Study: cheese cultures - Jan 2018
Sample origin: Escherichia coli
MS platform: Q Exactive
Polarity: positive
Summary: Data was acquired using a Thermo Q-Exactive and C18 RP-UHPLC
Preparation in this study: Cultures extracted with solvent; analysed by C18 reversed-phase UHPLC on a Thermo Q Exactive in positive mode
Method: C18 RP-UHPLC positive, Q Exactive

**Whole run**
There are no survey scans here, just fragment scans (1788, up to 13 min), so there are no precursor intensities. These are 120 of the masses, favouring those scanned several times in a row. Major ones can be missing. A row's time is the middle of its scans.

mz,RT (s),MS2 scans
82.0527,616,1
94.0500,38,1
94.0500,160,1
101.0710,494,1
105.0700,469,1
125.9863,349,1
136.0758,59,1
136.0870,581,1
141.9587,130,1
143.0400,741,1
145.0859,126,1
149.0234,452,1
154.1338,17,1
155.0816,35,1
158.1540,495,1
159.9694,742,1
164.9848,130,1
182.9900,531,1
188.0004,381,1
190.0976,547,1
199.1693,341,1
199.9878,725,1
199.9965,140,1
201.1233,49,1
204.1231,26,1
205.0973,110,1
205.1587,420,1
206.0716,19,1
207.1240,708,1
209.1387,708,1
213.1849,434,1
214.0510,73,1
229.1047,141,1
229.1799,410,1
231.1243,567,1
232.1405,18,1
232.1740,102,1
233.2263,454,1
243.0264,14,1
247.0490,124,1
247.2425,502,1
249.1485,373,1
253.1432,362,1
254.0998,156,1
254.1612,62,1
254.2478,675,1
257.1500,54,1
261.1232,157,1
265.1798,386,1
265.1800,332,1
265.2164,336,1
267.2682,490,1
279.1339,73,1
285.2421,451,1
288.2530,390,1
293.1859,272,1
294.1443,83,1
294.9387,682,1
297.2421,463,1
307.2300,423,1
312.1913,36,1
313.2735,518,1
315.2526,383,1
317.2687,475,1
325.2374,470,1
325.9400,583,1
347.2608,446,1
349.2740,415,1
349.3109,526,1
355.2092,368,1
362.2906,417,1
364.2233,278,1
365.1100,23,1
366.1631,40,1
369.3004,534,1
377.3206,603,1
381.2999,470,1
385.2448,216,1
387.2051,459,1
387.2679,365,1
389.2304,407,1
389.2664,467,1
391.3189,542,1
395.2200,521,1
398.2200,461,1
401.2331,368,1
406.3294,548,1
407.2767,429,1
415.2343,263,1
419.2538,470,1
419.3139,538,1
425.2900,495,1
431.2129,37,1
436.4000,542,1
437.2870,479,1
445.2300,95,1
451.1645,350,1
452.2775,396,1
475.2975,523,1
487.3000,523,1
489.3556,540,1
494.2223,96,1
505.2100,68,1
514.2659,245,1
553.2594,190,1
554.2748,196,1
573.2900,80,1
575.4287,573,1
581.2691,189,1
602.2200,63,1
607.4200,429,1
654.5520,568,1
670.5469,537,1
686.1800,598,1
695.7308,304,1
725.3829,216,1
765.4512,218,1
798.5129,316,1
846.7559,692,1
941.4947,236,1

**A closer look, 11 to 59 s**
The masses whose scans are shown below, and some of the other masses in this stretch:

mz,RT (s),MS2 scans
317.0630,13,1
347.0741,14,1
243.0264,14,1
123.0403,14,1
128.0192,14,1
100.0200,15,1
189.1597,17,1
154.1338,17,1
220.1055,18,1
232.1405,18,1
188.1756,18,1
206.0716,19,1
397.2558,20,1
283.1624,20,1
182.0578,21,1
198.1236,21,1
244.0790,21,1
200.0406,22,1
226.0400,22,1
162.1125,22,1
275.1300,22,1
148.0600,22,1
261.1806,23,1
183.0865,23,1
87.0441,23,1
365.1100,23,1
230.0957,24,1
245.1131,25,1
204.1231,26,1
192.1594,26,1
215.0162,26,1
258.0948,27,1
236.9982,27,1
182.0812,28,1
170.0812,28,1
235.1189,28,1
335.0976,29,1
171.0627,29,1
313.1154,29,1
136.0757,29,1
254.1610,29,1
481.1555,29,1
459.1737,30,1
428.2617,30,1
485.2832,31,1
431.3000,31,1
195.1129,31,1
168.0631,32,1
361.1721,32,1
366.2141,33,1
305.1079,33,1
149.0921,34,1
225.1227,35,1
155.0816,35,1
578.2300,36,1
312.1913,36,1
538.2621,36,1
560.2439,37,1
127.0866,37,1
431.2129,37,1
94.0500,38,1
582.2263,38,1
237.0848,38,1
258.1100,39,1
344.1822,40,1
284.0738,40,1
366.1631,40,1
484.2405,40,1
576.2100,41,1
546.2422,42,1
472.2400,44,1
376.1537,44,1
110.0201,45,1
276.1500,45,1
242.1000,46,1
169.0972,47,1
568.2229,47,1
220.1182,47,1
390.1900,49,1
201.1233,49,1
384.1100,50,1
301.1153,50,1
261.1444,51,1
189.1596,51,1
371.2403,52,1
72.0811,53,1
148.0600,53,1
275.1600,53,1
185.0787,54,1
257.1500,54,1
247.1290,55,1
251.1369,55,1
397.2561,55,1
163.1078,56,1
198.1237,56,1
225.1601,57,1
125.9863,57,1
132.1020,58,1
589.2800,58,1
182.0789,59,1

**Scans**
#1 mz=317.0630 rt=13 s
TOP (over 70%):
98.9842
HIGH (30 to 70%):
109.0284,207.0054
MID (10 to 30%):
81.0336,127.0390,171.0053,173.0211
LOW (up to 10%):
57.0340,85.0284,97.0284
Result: Ion formula C9H18O10P+; adduct and structure open. (p = 1.00).
Peaks: 57.0340: C3H5O+; 81.0336: C5H5O+; 85.0284: C4H5O2+; 97.0284: C5H5O2+; 98.9842: H4O4P+; 109.0284: C6H5O2+; 127.0390: C6H7O3+; 171.0053: C3H8O6P+; 173.0211: C3H10O6P+; 207.0054: C6H8O6P+

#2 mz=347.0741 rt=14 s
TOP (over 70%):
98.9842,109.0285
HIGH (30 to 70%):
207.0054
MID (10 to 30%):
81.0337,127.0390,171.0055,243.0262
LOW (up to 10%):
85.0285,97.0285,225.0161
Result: Ion C10H20O11P+, likely [M+H]+ of C10H19O11P; structure open. (p = 0.91).
Peaks: 81.0337: C5H5O+; 85.0285: C4H5O2+; 97.0285: C5H5O2+; 98.9842: H4O4P+; 109.0285: C6H5O2+; 127.0390: C6H7O3+; 171.0055: C3H8O6P+; 225.0161: C6H10O7P+; 243.0262: C6H12O8P+

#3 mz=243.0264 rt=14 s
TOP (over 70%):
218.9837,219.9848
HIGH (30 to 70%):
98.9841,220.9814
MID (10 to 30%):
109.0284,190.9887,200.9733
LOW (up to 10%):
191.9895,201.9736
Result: Best ion formula, uncertain: C6H12O8P+. Much of the strong signal is not assigned to this ion.

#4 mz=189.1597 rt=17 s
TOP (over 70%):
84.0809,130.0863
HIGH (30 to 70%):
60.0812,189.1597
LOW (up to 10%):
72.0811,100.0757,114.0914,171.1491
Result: [M+H]+ of Nepsilon,nepsilon,nepsilon-trimethyllysine (C9H20N2O2); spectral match. C[N+](C)(C)CCCCC(N)C(=O)[O-] A positional isomer or stereoisomer could give the same spectrum. (Organic acids and derivatives > Carboxylic acids and derivatives).
Peaks: 60.0812: C3H10N+ protonated trimethylamine; 84.0809: C5H10N+; 130.0863: C6H12NO2+; 189.1597: C9H21N2O2+ precursor

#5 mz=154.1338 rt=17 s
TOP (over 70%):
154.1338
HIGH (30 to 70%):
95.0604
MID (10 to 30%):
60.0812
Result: Ion formula C8H16N3+; adduct and structure open. May be an in-source fragment. (p = 1.00).
Peaks: 60.0812: C3H10N+; 95.0604: C5H7N2+; 154.1338: C8H16N3+ precursor

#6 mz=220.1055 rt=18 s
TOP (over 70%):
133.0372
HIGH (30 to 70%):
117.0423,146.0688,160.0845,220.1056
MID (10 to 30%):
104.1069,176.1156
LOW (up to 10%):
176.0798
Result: Ion C9H15N3NaO2+, likely [M+Na]+ of C9H15N3O2; structure open. (p = 0.98). Class: Carboxylic acids and derivatives.
Peaks: 104.1069: C5H14NO+; 117.0423: C5H6N2Na+; 133.0372: C5H6N2NaO+; 146.0688: C6H9N3Na+; 160.0845: C7H11N3Na+; 176.0798: C7H11N3NaO+; 176.1156: C8H15N3Na+; 220.1056: C9H15N3NaO2+ precursor
Structure candidates for C9H15N3O2 [M+Na]+, most likely first: Hercynine, C[N+](C)(C)C(Cc1cnc[nH]1)C(=O)[O-]: 0.35; 2-[ethyl(methyl)amino]-3-(1H-imidazol-5-yl)propanoic acid, CCN(C)C(Cc1cnc[nH]1)C(=O)O: 0.10; none of these: 0.55

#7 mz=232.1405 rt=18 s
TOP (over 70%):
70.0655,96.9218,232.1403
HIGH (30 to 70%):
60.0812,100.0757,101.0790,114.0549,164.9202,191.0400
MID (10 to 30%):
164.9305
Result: Ion C8H18N5O3+, likely [M+H]+ of C8H17N5O3; structure open. The call may need more than this one scan. (p = 0.70).
Peaks: 60.0812: C3H10N+; 70.0655: C4H8N+; 100.0757: C5H10NO+; 114.0549: C5H8NO2+; 232.1403: C8H18N5O3+ precursor
Structure candidates for C8H17N5O3 [M+H]+, most likely first: Arginylglycine, N=C(N)NCCCC(N)C(=O)NCC(=O)O: 0.45; none of these: 0.55

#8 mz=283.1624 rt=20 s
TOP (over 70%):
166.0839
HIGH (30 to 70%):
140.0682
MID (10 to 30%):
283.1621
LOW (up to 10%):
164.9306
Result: Ion formula C12H24N2NaO4+; adduct and structure open. Another ion of the same compound would help confirm this. (p = 0.92).
Peaks: 140.0682: C5H11NNaO2+; 166.0839: C7H13NNaO2+; 283.1621: C12H24N2NaO4+ precursor

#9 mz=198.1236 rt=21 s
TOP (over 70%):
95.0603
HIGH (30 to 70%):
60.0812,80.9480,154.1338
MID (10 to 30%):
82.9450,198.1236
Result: Elutes with scan 6, and the two masses fit one molecule, C9H15N3O2, as [M+Na]+ there and [M+H]+ here. Likely Hercynine, C[N+](C)(C)C(Cc1cnc[nH]1)C(=O)[O-] (C9H15N3O2, [M+H]+). (p = 0.72).
Peaks: 60.0812: C3H10N+ protonated trimethylamine; 95.0603: C5H7N2+; 154.1338: C8H16N3+; 198.1236: C9H16N3O2+ precursor
Structure candidates for C9H15N3O2 [M+H]+, most likely first: Hercynine, C[N+](C)(C)C(Cc1cnc[nH]1)C(=O)[O-]: 0.72; none of these: 0.28

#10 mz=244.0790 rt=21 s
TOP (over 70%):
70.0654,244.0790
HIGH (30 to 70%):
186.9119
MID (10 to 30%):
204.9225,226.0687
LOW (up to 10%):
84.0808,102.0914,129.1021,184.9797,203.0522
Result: Ion C8H15NNaO6+, likely [M+Na]+ of C8H15NO6; structure open. (p = 0.97).
Peaks: 70.0654: C4H8N+; 84.0808: C5H10N+; 102.0914: C5H12NO+; 203.0522: C6H12NaO6+; 226.0687: C8H13NNaO5+; 244.0790: C8H15NNaO6+ precursor
Structure candidates for C8H15NO6 [M+Na]+, most likely first: N-acetylglucosamine, CC(=O)NC1C(O)OC(CO)C(O)C1O: 0.08; N-Acetyl-D-Mannosamine, CC(=O)NC(C=O)C(O)C(O)C(O)CO: 0.07; none of these: 0.85

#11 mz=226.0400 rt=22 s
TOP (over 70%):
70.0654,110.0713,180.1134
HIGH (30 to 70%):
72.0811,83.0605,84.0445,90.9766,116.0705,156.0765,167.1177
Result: By mass alone: 110.0713 C5H8N3+, 84.0445 C4H6NO+, 83.0605 C4H7N2+, 72.0811 C4H10N+, 70.0654 C4H8N+. Possible markers: 110.0713 (histidine immonium), 84.0445 (glutamate or glutamine fragment), 70.0654 (proline immonium).

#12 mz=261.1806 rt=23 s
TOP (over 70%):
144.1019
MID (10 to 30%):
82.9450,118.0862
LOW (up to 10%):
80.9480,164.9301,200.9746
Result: Ion formula C12H25N2O4+; adduct and structure open. (p = 0.95).
Peaks: 118.0862: C5H12NO2+; 144.1019: C7H14NO2+

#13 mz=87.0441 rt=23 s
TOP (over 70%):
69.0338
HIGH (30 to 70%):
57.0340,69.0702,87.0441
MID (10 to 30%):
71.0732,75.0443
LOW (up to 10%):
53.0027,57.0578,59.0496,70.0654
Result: Ion C4H7O2+, likely [M+H]+ of C4H6O2; structure open. (p = 0.94).
Peaks: 53.0027: C3HO+; 57.0340: C3H5O+; 59.0496: C3H7O+; 69.0338: C4H5O+; 87.0441: C4H7O2+ precursor
Structure candidates for C4H6O2 [M+H]+, most likely first: 1,4-Butynediol, OCC#CCO: 0.05; O=C1CCOC1: 0.03; CC(=O)C(C)=O: 0.03; none of these: 0.89

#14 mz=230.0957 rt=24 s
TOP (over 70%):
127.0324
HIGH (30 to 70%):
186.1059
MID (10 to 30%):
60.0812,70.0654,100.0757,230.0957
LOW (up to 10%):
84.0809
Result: C9H15N3O2S, [M+H]+: Ergothioneine or an isomer (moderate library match). C[N+](C)(C)C(Cc1c[nH]c(=S)[nH]1)C(=O)[O-].
Peaks: 60.0812: C3H10N+; 127.0324: C5H7N2S+; 186.1059: C8H16N3S+; 230.0957: C9H16N3O2S+ precursor

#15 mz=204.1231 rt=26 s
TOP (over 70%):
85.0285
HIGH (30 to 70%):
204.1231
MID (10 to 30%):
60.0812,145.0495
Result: Ion formula C9H18NO4+; adduct and structure open. (p = 1.00). Class: Carboxylic acids and derivatives.
Peaks: 60.0812: C3H10N+; 85.0285: C4H5O2+; 145.0495: C6H9O4+; 204.1231: C9H18NO4+ precursor

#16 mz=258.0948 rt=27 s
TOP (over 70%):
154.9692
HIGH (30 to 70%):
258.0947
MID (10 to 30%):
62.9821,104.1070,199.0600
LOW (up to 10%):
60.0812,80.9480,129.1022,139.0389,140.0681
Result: Best ion formula, uncertain: C9H17NNaO6+. Another ion of the same compound would help confirm this.

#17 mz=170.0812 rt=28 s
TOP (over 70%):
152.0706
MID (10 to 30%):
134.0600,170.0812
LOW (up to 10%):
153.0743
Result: [M+H]+ of C8H11NO3: pyridoxine, Cc1ncc(CO)c(CO)c1O. (p = 0.90). Class: Pyridines and derivatives.
Peaks: 134.0600: C8H8NO+; 152.0706: C8H10NO2+; 170.0812: C8H12NO3+ precursor
Structure candidates for C8H11NO3 [M+H]+, most likely first: pyridoxine, Cc1ncc(CO)c(CO)c1O: 0.90; none of these: 0.10

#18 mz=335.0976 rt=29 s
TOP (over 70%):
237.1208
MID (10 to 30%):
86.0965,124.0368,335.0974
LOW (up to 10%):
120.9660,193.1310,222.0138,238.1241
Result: Ion C10H21N2NaO7P+, likely [M+Na]+ of C10H21N2O7P; structure open. (p = 0.99). Class: Carboxylic acids and derivatives.
Peaks: 86.0965: C5H12N+; 124.0368: C4H7NNaO2+; 193.1310: C9H18N2NaO+; 222.0138: C4H10NNaO6P+; 237.1208: C10H18N2NaO3+; 335.0974: C10H21N2NaO7P+ precursor
Structure candidates for C10H21N2O7P [M+Na]+, most likely first: CCC(C)C(N)C(=O)NC(C(=O)O)C(C)OP(=O)(O)O (in silico): 0.12; CC(C)CC(N)C(=O)NC(C(=O)O)C(C)OP(=O)(O)O (in silico): 0.07; none of these: 0.81

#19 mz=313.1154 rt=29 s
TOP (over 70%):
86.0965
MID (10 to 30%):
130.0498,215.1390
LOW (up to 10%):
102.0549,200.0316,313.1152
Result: Elutes with scan 18, and together they fit one molecule, C10H21N2O7P, as [M+Na]+ there and [M+H]+ here. So this ion is probably C10H22N2O7P+.
Peaks: 86.0965: C5H12N+; 102.0549: C4H8NO2+; 130.0498: C5H8NO3+; 200.0316: C4H11NO6P+; 215.1390: C10H19N2O3+; 313.1152: C10H22N2O7P+ precursor

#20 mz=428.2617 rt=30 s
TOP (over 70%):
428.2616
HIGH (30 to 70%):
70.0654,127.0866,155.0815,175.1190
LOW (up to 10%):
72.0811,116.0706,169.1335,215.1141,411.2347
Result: Ion C18H34N7O5+, likely [M+H]+ of C18H33N7O5; structure open. (p = 0.99).
Peaks: 70.0654: C4H8N+; 72.0811: C4H10N+; 116.0706: C5H10NO2+; 127.0866: C6H11N2O+; 155.0815: C7H11N2O2+; 169.1335: C9H17N2O+; 175.1190: C6H15N4O2+; 215.1141: C8H15N4O3+; 411.2347: C18H31N6O5+; 428.2616: C18H34N7O5+ precursor

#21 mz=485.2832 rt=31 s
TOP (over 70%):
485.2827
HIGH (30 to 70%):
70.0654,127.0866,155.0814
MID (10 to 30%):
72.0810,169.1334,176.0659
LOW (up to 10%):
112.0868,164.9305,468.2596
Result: Ion C20H37N8O6+, likely [M+H]+ of C20H36N8O6; structure open. (p = 0.98).
Peaks: 70.0654: C4H8N+; 72.0810: C4H10N+; 112.0868: C5H10N3+; 127.0866: C6H11N2O+; 155.0814: C7H11N2O2+; 169.1334: C9H17N2O+; 176.0659: C5H10N3O4+; 485.2827: C20H37N8O6+ precursor
Structure candidates for C20H36N8O6 [M+H]+, most likely first: CC(C)C(NC(=O)C1CCCN1C(=O)CN)C(=O)NC(CCCNC(=N)N)C(=O)NCC(=O)O (in silico): 0.16; none of these: 0.84

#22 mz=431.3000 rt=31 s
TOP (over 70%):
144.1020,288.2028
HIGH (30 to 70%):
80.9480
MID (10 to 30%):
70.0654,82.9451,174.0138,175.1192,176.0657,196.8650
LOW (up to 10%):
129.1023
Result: By mass alone: 144.1020 C7H14NO2+, 129.1023 C6H13N2O+, 70.0654 C4H8N+. Possible markers: 70.0654 (proline immonium).

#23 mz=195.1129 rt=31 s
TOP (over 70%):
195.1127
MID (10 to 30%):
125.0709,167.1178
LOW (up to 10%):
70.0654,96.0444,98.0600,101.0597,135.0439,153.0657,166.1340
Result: Ion formula C10H15N2O2+; adduct and structure open. (p = 1.00).
Peaks: 70.0654: C4H8N+; 96.0444: C5H6NO+; 98.0600: C5H8NO+; 101.0597: C5H9O2+; 125.0709: C6H9N2O+; 135.0439: C8H7O2+; 153.0657: C7H9N2O2+; 167.1178: C9H15N2O+; 195.1127: C10H15N2O2+ precursor

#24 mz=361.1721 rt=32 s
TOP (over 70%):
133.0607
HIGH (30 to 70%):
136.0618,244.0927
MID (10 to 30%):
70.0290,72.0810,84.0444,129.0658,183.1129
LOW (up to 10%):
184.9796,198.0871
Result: Ion C14H25N4O7+, likely [M+H]+ of C14H24N4O7; structure open. (p = 0.94).
Peaks: 70.0290: C3H4NO+; 72.0810: C4H10N+; 84.0444: C4H6NO+; 129.0658: C5H9N2O2+; 133.0607: C4H9N2O3+; 183.1129: C9H15N2O2+; 198.0871: C8H12N3O3+; 244.0927: C9H14N3O5+

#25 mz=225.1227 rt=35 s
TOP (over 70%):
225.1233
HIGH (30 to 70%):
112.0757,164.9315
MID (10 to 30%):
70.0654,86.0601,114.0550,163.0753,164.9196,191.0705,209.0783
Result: Best ion formula, uncertain: C11H17N2O3+. A better scan would help confirm this. (p = 0.71).
Peaks: 70.0654: C4H8N+; 86.0601: C4H8NO+; 112.0757: C6H10NO+; 114.0550: C5H8NO2+; 163.0753: C10H11O2+; 225.1233: C11H17N2O3+ precursor

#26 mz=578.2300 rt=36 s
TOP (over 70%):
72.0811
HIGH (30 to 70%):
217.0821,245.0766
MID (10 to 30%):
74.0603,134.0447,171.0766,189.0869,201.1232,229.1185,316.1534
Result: Ion C22H36N5O13+, likely [M+H]+ of C22H35N5O13; structure open. (p = 1.00). Class: Carboxylic acids and derivatives.
Peaks: 72.0811: C4H10N+; 74.0603: C3H8NO+; 134.0447: C4H8NO4+; 171.0766: C7H11N2O3+; 189.0869: C7H13N2O4+; 201.1232: C9H17N2O3+; 217.0821: C8H13N2O5+; 229.1185: C10H17N2O4+; 245.0766: C9H13N2O6+
Structure candidates for C22H35N5O13 [M+H]+, most likely first: CC(C)C(NC(=O)C(CC(=O)O)NC(=O)C(N)C(C)O)C(=O)NC(CCC(=O)O)C(=O)NC(CC(=O)O)C(=O)O (in silico): 0.13; CC(C)C(NC(=O)C(CCC(=O)O)NC(=O)C(N)CO)C(=O)NC(CCC(=O)O)C(=O)NC(CC(=O)O)C(=O)O (in silico): 0.03; none of these: 0.84

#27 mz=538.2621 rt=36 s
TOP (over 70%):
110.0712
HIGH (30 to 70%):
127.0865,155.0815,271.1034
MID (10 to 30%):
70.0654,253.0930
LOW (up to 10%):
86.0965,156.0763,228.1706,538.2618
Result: Ion C23H36N7O8+, likely [M+H]+ of C23H35N7O8; structure open. (p = 1.00). Class: Polypeptides.
Peaks: 70.0654: C4H8N+; 86.0965: C5H12N+; 110.0712: C5H8N3+; 127.0865: C6H11N2O+; 155.0815: C7H11N2O2+; 156.0763: C6H10N3O2+; 228.1706: C11H22N3O2+; 271.1034: C10H15N4O5+; 538.2618: C23H36N7O8+ precursor
Structure candidates for C23H35N7O8 [M+H]+, most likely first: CC(C)CC(NC(=O)C1CCCN1C(=O)CN)C(=O)NC(Cc1cnc[nH]1)C(=O)NC(CC(=O)O)C(=O)O (in silico): 0.17; none of these: 0.83

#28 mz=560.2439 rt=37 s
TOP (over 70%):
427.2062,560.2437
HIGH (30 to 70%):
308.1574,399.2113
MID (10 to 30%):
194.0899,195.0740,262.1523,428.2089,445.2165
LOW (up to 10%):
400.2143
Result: Elutes with scan 27, and together they fit one molecule, C23H35N7O8, as [M+H]+ there and [M+Na]+ here. So this ion is probably C23H35N7NaO8+.
Peaks: 194.0899: C7H13N3NaO2+; 195.0740: C7H12N2NaO3+; 445.2165: C19H30N6NaO5+; 560.2437: C23H35N7NaO8+ precursor
Structure candidates for C23H35N7O8 [M+Na]+, most likely first: CC(C)CC(NC(=O)C1CCCN1C(=O)CN)C(=O)NC(Cc1cnc[nH]1)C(=O)NC(CC(=O)O)C(=O)O (in silico): 0.07; CCC(C)C(NC(=O)C1CCCN1C(=O)CN)C(=O)NC(Cc1cnc[nH]1)C(=O)NC(CC(=O)O)C(=O)O (in silico): 0.03; none of these: 0.90

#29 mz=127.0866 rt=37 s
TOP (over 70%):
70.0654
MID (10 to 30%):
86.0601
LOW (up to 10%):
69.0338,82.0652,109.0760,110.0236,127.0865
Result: Ion C6H11N2O+, likely [M+H]+ of C6H10N2O; structure open. (p = 0.71).
Peaks: 69.0338: C4H5O+; 70.0654: C4H8N+; 82.0652: C5H8N+; 86.0601: C4H8NO+; 109.0760: C6H9N2+; 127.0865: C6H11N2O+ precursor

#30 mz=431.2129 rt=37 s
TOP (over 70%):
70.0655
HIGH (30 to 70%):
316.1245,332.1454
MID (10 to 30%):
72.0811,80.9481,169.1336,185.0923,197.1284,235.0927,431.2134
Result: Ion C18H31N4O8+, likely [M+H]+ of C18H30N4O8; structure open. (p = 0.97). Class: Polypeptides.
Peaks: 70.0655: C4H8N+; 72.0811: C4H10N+; 169.1336: C9H17N2O+; 185.0923: C8H13N2O3+; 197.1284: C10H17N2O2+; 235.0927: C8H15N2O6+; 332.1454: C13H22N3O7+; 431.2134: C18H31N4O8+ precursor
Structure candidates for C18H30N4O8 [M+H]+, most likely first: CC(C)C(N)C(=O)N1CCCC1C(=O)NC(CO)C(=O)NC(CCC(=O)O)C(=O)O (in silico): 0.20; none of these: 0.80

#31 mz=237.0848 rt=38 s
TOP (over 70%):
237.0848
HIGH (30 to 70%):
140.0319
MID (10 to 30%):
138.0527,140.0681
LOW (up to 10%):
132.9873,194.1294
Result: Ion C9H14N2NaO4+, likely [M+Na]+ of C9H14N2O4; structure open. (p = 0.98). Class: Carboxylic acids and derivatives.
Peaks: 138.0527: C5H9NNaO2+; 140.0319: C4H7NNaO3+; 140.0681: C5H11NNaO2+; 237.0848: C9H14N2NaO4+ precursor
Structure candidates for C9H14N2O4 [M+Na]+, most likely first: 1-(2-acetamidoacetyl)pyrrolidine-2-carboxylic acid, CC(=O)NCC(=O)N1CCCC1C(=O)O: 0.10; CC(NC=O)C(=O)N1CCCC1C(=O)O (in silico): 0.04; none of these: 0.86

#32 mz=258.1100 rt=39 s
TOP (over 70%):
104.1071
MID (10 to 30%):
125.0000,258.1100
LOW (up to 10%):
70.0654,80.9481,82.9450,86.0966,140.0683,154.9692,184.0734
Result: Level 3: C8H21NO6P | [M]+ | Glycero-3-phosphocholine or isomer | C[N+](C)(C)CCOP(=O)(O)OCC(O)CO. Class: Glycerophospholipids.
Peaks: 86.0966: C5H12N+; 104.1071: C5H14NO+; 125.0000: C2H6O4P+; 184.0734: C5H15NO4P+; 258.1100: C8H21NO6P+ precursor

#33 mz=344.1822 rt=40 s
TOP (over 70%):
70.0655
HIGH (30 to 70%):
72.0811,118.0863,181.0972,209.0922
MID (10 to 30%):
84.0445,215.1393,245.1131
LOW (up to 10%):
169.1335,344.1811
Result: Ion C15H26N3O6+, likely [M+H]+ of C15H25N3O6; structure open. (p = 0.98).
Peaks: 70.0655: C4H8N+; 72.0811: C4H10N+; 84.0445: C4H6NO+; 118.0863: C5H12NO2+; 169.1335: C9H17N2O+; 181.0972: C9H13N2O2+; 209.0922: C10H13N2O3+; 215.1393: C10H19N2O3+; 245.1131: C10H17N2O5+; 344.1811: C15H26N3O6+ precursor
Structure candidates for C15H25N3O6 [M+H]+, most likely first: Glu-Pro-Val, CC(C)C(NC(=O)C1CCCN1C(=O)C(N)CCC(=O)O)C(=O)O: 0.25; Glu-Val-Pro, CC(C)C(NC(=O)C(N)CCC(=O)O)C(=O)N1CCCC1C(=O)O: 0.12; none of these: 0.63

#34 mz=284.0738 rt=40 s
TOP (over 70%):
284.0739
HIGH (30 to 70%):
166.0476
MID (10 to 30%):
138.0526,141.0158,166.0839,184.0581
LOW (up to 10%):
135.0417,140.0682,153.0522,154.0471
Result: Ion C10H15NNaO7+, likely [M+Na]+ of C10H15NO7; structure open. (p = 0.93). Class: Carboxylic acids and derivatives.
Peaks: 135.0417: C6H8NaO2+; 138.0526: C5H9NNaO2+; 140.0682: C5H11NNaO2+; 141.0158: C4H6NaO4+; 153.0522: C6H10NaO3+; 154.0471: C5H9NNaO3+; 166.0476: C6H9NNaO3+; 166.0839: C7H13NNaO2+; 184.0581: C6H11NNaO4+; 284.0739: C10H15NNaO7+ precursor
Structure candidates for C10H15NO7 [M+Na]+, most likely first: 2-(3-carboxypropanoylamino)hexanedioic acid, O=C(O)CCCC(NC(=O)CCC(=O)O)C(=O)O: 0.49; CC(=O)NC(CCOC(=O)CCC(=O)O)C(=O)O (in silico): 0.04; none of these: 0.47

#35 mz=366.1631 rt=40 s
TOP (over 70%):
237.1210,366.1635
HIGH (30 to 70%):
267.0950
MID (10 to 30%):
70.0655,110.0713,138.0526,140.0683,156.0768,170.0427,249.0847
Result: Elutes with scan 33, and the two masses fit one molecule, C15H25N3O6, as [M+H]+ there and [M+Na]+ here. The ion is then C15H25N3NaO6+.
Peaks: 70.0655: C4H8N+; 110.0713: C5H8N3+; 138.0526: C5H9NNaO2+; 140.0683: C5H11NNaO2+; 156.0768: C6H10N3O2+; 170.0427: C5H9NNaO4+; 237.1210: C10H18N2NaO3+; 249.0847: C10H14N2NaO4+; 267.0950: C10H16N2NaO5+; 366.1635: C15H25N3NaO6+ precursor

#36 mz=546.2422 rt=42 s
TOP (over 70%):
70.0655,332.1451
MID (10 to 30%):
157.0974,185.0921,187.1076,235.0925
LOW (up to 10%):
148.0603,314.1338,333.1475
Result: Ion C22H36N5O11+, likely [M+H]+ of C22H35N5O11; structure open. (p = 0.97).
Peaks: 70.0655: C4H8N+; 148.0603: C5H10NO4+; 157.0974: C7H13N2O2+; 185.0921: C8H13N2O3+; 187.1076: C8H15N2O3+; 235.0925: C8H15N2O6+; 314.1338: C13H20N3O6+; 332.1451: C13H22N3O7+
Structure candidates for C22H35N5O11 [M+H]+, most likely first: CC(C)C(NC(=O)C(N)CC(=O)O)C(=O)N1CCCC1C(=O)NC(CO)C(=O)NC(CCC(=O)O)C(=O)O (in silico): 0.22; none of these: 0.78

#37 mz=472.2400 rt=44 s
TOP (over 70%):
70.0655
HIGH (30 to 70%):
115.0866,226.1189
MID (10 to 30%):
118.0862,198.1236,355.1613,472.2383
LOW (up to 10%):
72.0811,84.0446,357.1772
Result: Ion C20H34N5O8+, likely [M+H]+ of C20H33N5O8; structure open. (p = 0.97).
Peaks: 70.0655: C4H8N+; 72.0811: C4H10N+; 84.0446: C4H6NO+; 115.0866: C5H11N2O+; 118.0862: C5H12NO2+; 198.1236: C9H16N3O2+; 226.1189: C10H16N3O3+; 355.1613: C15H23N4O6+; 357.1772: C15H25N4O6+; 472.2383: C20H34N5O8+ precursor
Structure candidates for C20H33N5O8 [M+H]+, most likely first: CC(C)C(NC(=O)C(CCC(=O)O)NC(=O)C(CCC(N)=O)NC(=O)C1CCCN1)C(=O)O (in silico): 0.12; none of these: 0.88

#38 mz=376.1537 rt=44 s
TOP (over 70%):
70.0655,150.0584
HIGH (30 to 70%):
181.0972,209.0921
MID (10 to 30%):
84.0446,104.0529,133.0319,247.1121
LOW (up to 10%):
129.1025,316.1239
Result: Ion C15H26N3O6S+, likely [M+H]+ of C15H25N3O6S; structure open. (p = 0.93).
Peaks: 70.0655: C4H8N+; 84.0446: C4H6NO+; 104.0529: C4H10NS+; 129.1025: C6H13N2O+; 133.0319: C5H9O2S+; 150.0584: C5H12NO2S+; 181.0972: C9H13N2O2+; 209.0921: C10H13N2O3+; 247.1121: C10H19N2O3S+
Structure candidates for C15H25N3O6S [M+H]+, most likely first: Glu-Pro-Met, CSCCC(NC(=O)C1CCCN1C(=O)C(N)CCC(=O)O)C(=O)O: 0.11; Glu-Met-Pro, CSCCC(NC(=O)C(N)CCC(=O)O)C(=O)N1CCCC1C(=O)O: 0.10; none of these: 0.79

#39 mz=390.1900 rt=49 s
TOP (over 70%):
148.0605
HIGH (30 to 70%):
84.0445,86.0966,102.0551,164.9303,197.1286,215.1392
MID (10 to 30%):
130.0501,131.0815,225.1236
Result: By mass alone: 131.0815 C5H11N2O2+, 130.0501 C5H8NO3+, 102.0551 C4H8NO2+, 86.0966 C5H12N+, 84.0445 C4H6NO+. Possible markers: 86.0966 (leucine or isoleucine immonium), 84.0445 (glutamate or glutamine fragment).

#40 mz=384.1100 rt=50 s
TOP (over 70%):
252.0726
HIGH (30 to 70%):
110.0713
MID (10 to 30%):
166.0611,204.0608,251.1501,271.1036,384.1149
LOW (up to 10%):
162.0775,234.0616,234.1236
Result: By mass alone: 162.0775 C7H8N5+, 110.0713 C5H8N3+. Possible markers: 110.0713 (histidine immonium).

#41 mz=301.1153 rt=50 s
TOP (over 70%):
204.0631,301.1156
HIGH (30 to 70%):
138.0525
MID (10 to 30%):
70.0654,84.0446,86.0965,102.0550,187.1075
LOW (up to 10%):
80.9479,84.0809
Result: Ion C14H18N2NaO4+, likely [M+Na]+ of C14H18N2O4; structure open. (p = 0.97). Class: Carboxylic acids and derivatives.
Peaks: 70.0654: C4H8N+; 84.0446: C4H6NO+; 84.0809: C5H10N+; 86.0965: C5H12N+; 102.0550: C4H8NO2+; 138.0525: C5H9NNaO2+; 187.1075: C8H15N2O3+; 204.0631: C9H11NNaO3+; 301.1156: C14H18N2NaO4+ precursor
Structure candidates for C14H18N2O4 [M+Na]+, most likely first: prolyltyrosine, O=C(O)C(Cc1ccc(O)cc1)NC(=O)C1CCCN1: 0.15; none of these: 0.85

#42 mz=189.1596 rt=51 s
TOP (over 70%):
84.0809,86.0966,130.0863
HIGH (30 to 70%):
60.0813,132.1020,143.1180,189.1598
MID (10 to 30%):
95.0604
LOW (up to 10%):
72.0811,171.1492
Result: Ion formula C9H21N2O2+; adduct and structure open. (p = 1.00). Class: Carboxylic acids and derivatives.
Peaks: 60.0813: C3H10N+; 72.0811: C4H10N+; 84.0809: C5H10N+; 86.0966: C5H12N+; 95.0604: C5H7N2+; 130.0863: C6H12NO2+; 132.1020: C6H14NO2+; 143.1180: C7H15N2O+; 171.1492: C9H19N2O+; 189.1598: C9H21N2O2+ precursor

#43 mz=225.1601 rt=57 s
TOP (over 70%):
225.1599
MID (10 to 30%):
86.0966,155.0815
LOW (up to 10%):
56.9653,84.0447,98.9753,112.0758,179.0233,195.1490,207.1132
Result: Ion C12H21N2O2+, likely [M+H]+ of C12H20N2O2; structure open. (p = 0.76).
Peaks: 84.0447: C4H6NO+; 86.0966: C5H12N+; 112.0758: C6H10NO+; 155.0815: C7H11N2O2+; 195.1490: C11H19N2O+; 225.1599: C12H21N2O2+ precursor

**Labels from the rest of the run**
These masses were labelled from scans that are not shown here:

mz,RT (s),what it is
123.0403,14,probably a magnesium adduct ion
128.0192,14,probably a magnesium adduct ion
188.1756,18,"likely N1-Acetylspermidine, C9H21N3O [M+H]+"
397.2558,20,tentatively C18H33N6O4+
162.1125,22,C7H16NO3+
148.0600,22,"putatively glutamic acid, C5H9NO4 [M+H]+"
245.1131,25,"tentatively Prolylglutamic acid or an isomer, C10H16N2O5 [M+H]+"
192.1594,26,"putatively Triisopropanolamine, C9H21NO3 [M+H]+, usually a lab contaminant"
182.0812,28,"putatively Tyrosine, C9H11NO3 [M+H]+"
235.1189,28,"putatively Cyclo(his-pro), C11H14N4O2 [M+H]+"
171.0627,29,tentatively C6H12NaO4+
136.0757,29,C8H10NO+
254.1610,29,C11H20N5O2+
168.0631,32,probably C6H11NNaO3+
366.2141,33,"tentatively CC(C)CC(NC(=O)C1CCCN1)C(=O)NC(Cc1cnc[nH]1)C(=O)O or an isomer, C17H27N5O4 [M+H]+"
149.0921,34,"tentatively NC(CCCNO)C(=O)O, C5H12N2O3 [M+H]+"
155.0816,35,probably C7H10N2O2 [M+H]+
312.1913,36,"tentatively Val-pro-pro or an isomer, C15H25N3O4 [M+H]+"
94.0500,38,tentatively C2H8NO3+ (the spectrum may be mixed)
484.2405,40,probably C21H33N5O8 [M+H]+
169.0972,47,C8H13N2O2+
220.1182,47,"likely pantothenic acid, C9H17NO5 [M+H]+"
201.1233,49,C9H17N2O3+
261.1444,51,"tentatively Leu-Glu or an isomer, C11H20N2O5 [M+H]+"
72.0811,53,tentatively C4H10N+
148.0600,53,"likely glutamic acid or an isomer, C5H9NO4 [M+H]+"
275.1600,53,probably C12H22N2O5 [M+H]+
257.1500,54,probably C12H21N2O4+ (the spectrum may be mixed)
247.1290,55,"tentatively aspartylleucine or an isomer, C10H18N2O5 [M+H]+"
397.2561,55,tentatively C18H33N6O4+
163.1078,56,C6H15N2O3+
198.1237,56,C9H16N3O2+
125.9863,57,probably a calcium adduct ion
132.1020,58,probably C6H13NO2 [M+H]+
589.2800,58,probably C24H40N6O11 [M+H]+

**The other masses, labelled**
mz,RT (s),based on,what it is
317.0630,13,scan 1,C9H18O10P+
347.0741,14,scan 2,probably C10H19O11P [M+H]+
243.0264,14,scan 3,tentatively C6H12O8P+ (the spectrum may be mixed)
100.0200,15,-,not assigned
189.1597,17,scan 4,"putatively Nepsilon,nepsilon,nepsilon-trimethyllysine, C9H20N2O2 [M+H]+"
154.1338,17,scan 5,C8H16N3+
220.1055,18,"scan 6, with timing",probably [M+Na]+ of the molecule that gives 198.1236 (likely Hercynine)
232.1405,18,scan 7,probably C8H17N5O3 [M+H]+
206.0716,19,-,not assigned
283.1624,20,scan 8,probably C12H24N2NaO4+
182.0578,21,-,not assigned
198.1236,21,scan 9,"likely Hercynine, C9H15N3O2 [M+H]+"
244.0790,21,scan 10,probably C8H15NO6 [M+Na]+
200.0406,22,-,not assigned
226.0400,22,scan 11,not assigned
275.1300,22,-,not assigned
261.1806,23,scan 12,C12H25N2O4+
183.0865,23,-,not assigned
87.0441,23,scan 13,probably C4H6O2 [M+H]+
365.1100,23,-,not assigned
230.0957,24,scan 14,"tentatively Ergothioneine or an isomer, C9H15N3O2S [M+H]+"
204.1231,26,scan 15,C9H18NO4+
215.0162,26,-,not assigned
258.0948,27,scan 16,tentatively C9H17NNaO6+
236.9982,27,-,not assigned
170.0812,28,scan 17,"pyridoxine, C8H11NO3 [M+H]+"
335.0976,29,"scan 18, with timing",probably [M+Na]+ of the molecule that gives 313.1154 (C10H21N2O7P)
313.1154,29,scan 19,probably C10H21N2O7P [M+H]+
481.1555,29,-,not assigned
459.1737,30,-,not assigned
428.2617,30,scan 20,probably C18H33N7O5 [M+H]+
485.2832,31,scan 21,probably C20H36N8O6 [M+H]+
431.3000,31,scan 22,not assigned
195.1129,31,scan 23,C10H15N2O2+
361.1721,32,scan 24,probably C14H24N4O7 [M+H]+
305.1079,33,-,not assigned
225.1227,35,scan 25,tentatively C11H17N2O3+
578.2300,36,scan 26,probably C22H35N5O13 [M+H]+
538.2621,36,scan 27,probably C23H35N7O8 [M+H]+
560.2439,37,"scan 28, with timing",probably [M+Na]+ of the molecule that gives 538.2621 (C23H35N7O8)
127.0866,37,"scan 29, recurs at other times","probably C6H10N2O [M+H]+ (perhaps background, or a peak's tail)"
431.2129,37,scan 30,probably C18H30N4O8 [M+H]+
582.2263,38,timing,probably [M+2Na-H]+ of the molecule that gives 538.2621 (C23H35N7O8)
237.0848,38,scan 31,probably C9H14N2O4 [M+Na]+
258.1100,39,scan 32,"tentatively Glycero-3-phosphocholine or an isomer, C8H21NO6P [M]+"
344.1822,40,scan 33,probably C15H25N3O6 [M+H]+
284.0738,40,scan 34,probably C10H15NO7 [M+Na]+
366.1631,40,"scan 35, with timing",probably [M+Na]+ of the molecule that gives 344.1822 (C15H25N3O6)
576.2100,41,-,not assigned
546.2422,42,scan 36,probably C22H35N5O11 [M+H]+
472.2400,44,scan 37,probably C20H33N5O8 [M+H]+
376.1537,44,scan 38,probably C15H25N3O6S [M+H]+
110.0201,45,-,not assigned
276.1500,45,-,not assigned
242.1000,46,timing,probably [M+Na]+ of the molecule that gives 220.1182 (likely pantothenic acid)
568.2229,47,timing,probably [M+Na]+ of the molecule that gives 546.2422 (C22H35N5O11)
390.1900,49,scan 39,not assigned
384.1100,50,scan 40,not assigned
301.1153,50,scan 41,probably C14H18N2O4 [M+Na]+
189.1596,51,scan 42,C9H21N2O2+
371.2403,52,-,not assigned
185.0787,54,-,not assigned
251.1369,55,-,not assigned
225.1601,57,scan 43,probably C12H20N2O2 [M+H]+
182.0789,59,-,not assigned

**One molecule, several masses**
- At 21 s, 2 masses probably come from one molecule, likely Hercynine (C9H15N3O2): 198.1236 [M+H]+ and 220.1055 [M+Na]+.
- At 29 s, 2 masses probably come from one molecule, C10H21N2O7P: 313.1154 [M+H]+ and 335.0976 [M+Na]+.
- At 36 s, 3 masses probably come from one molecule, C23H35N7O8: 538.2621 [M+H]+, 560.2439 [M+Na]+ and 582.2263 [M+2Na-H]+.
- At 40 s, 2 masses probably come from one molecule, C15H25N3O6: 344.1822 [M+H]+ and 366.1631 [M+Na]+.
- At 42 s, 2 masses probably come from one molecule, C22H35N5O11: 546.2422 [M+H]+ and 568.2229 [M+Na]+.
- At 47 s, 2 masses probably come from one molecule, likely pantothenic acid (C9H17NO5): 220.1182 [M+H]+ and 242.1000 [M+Na]+.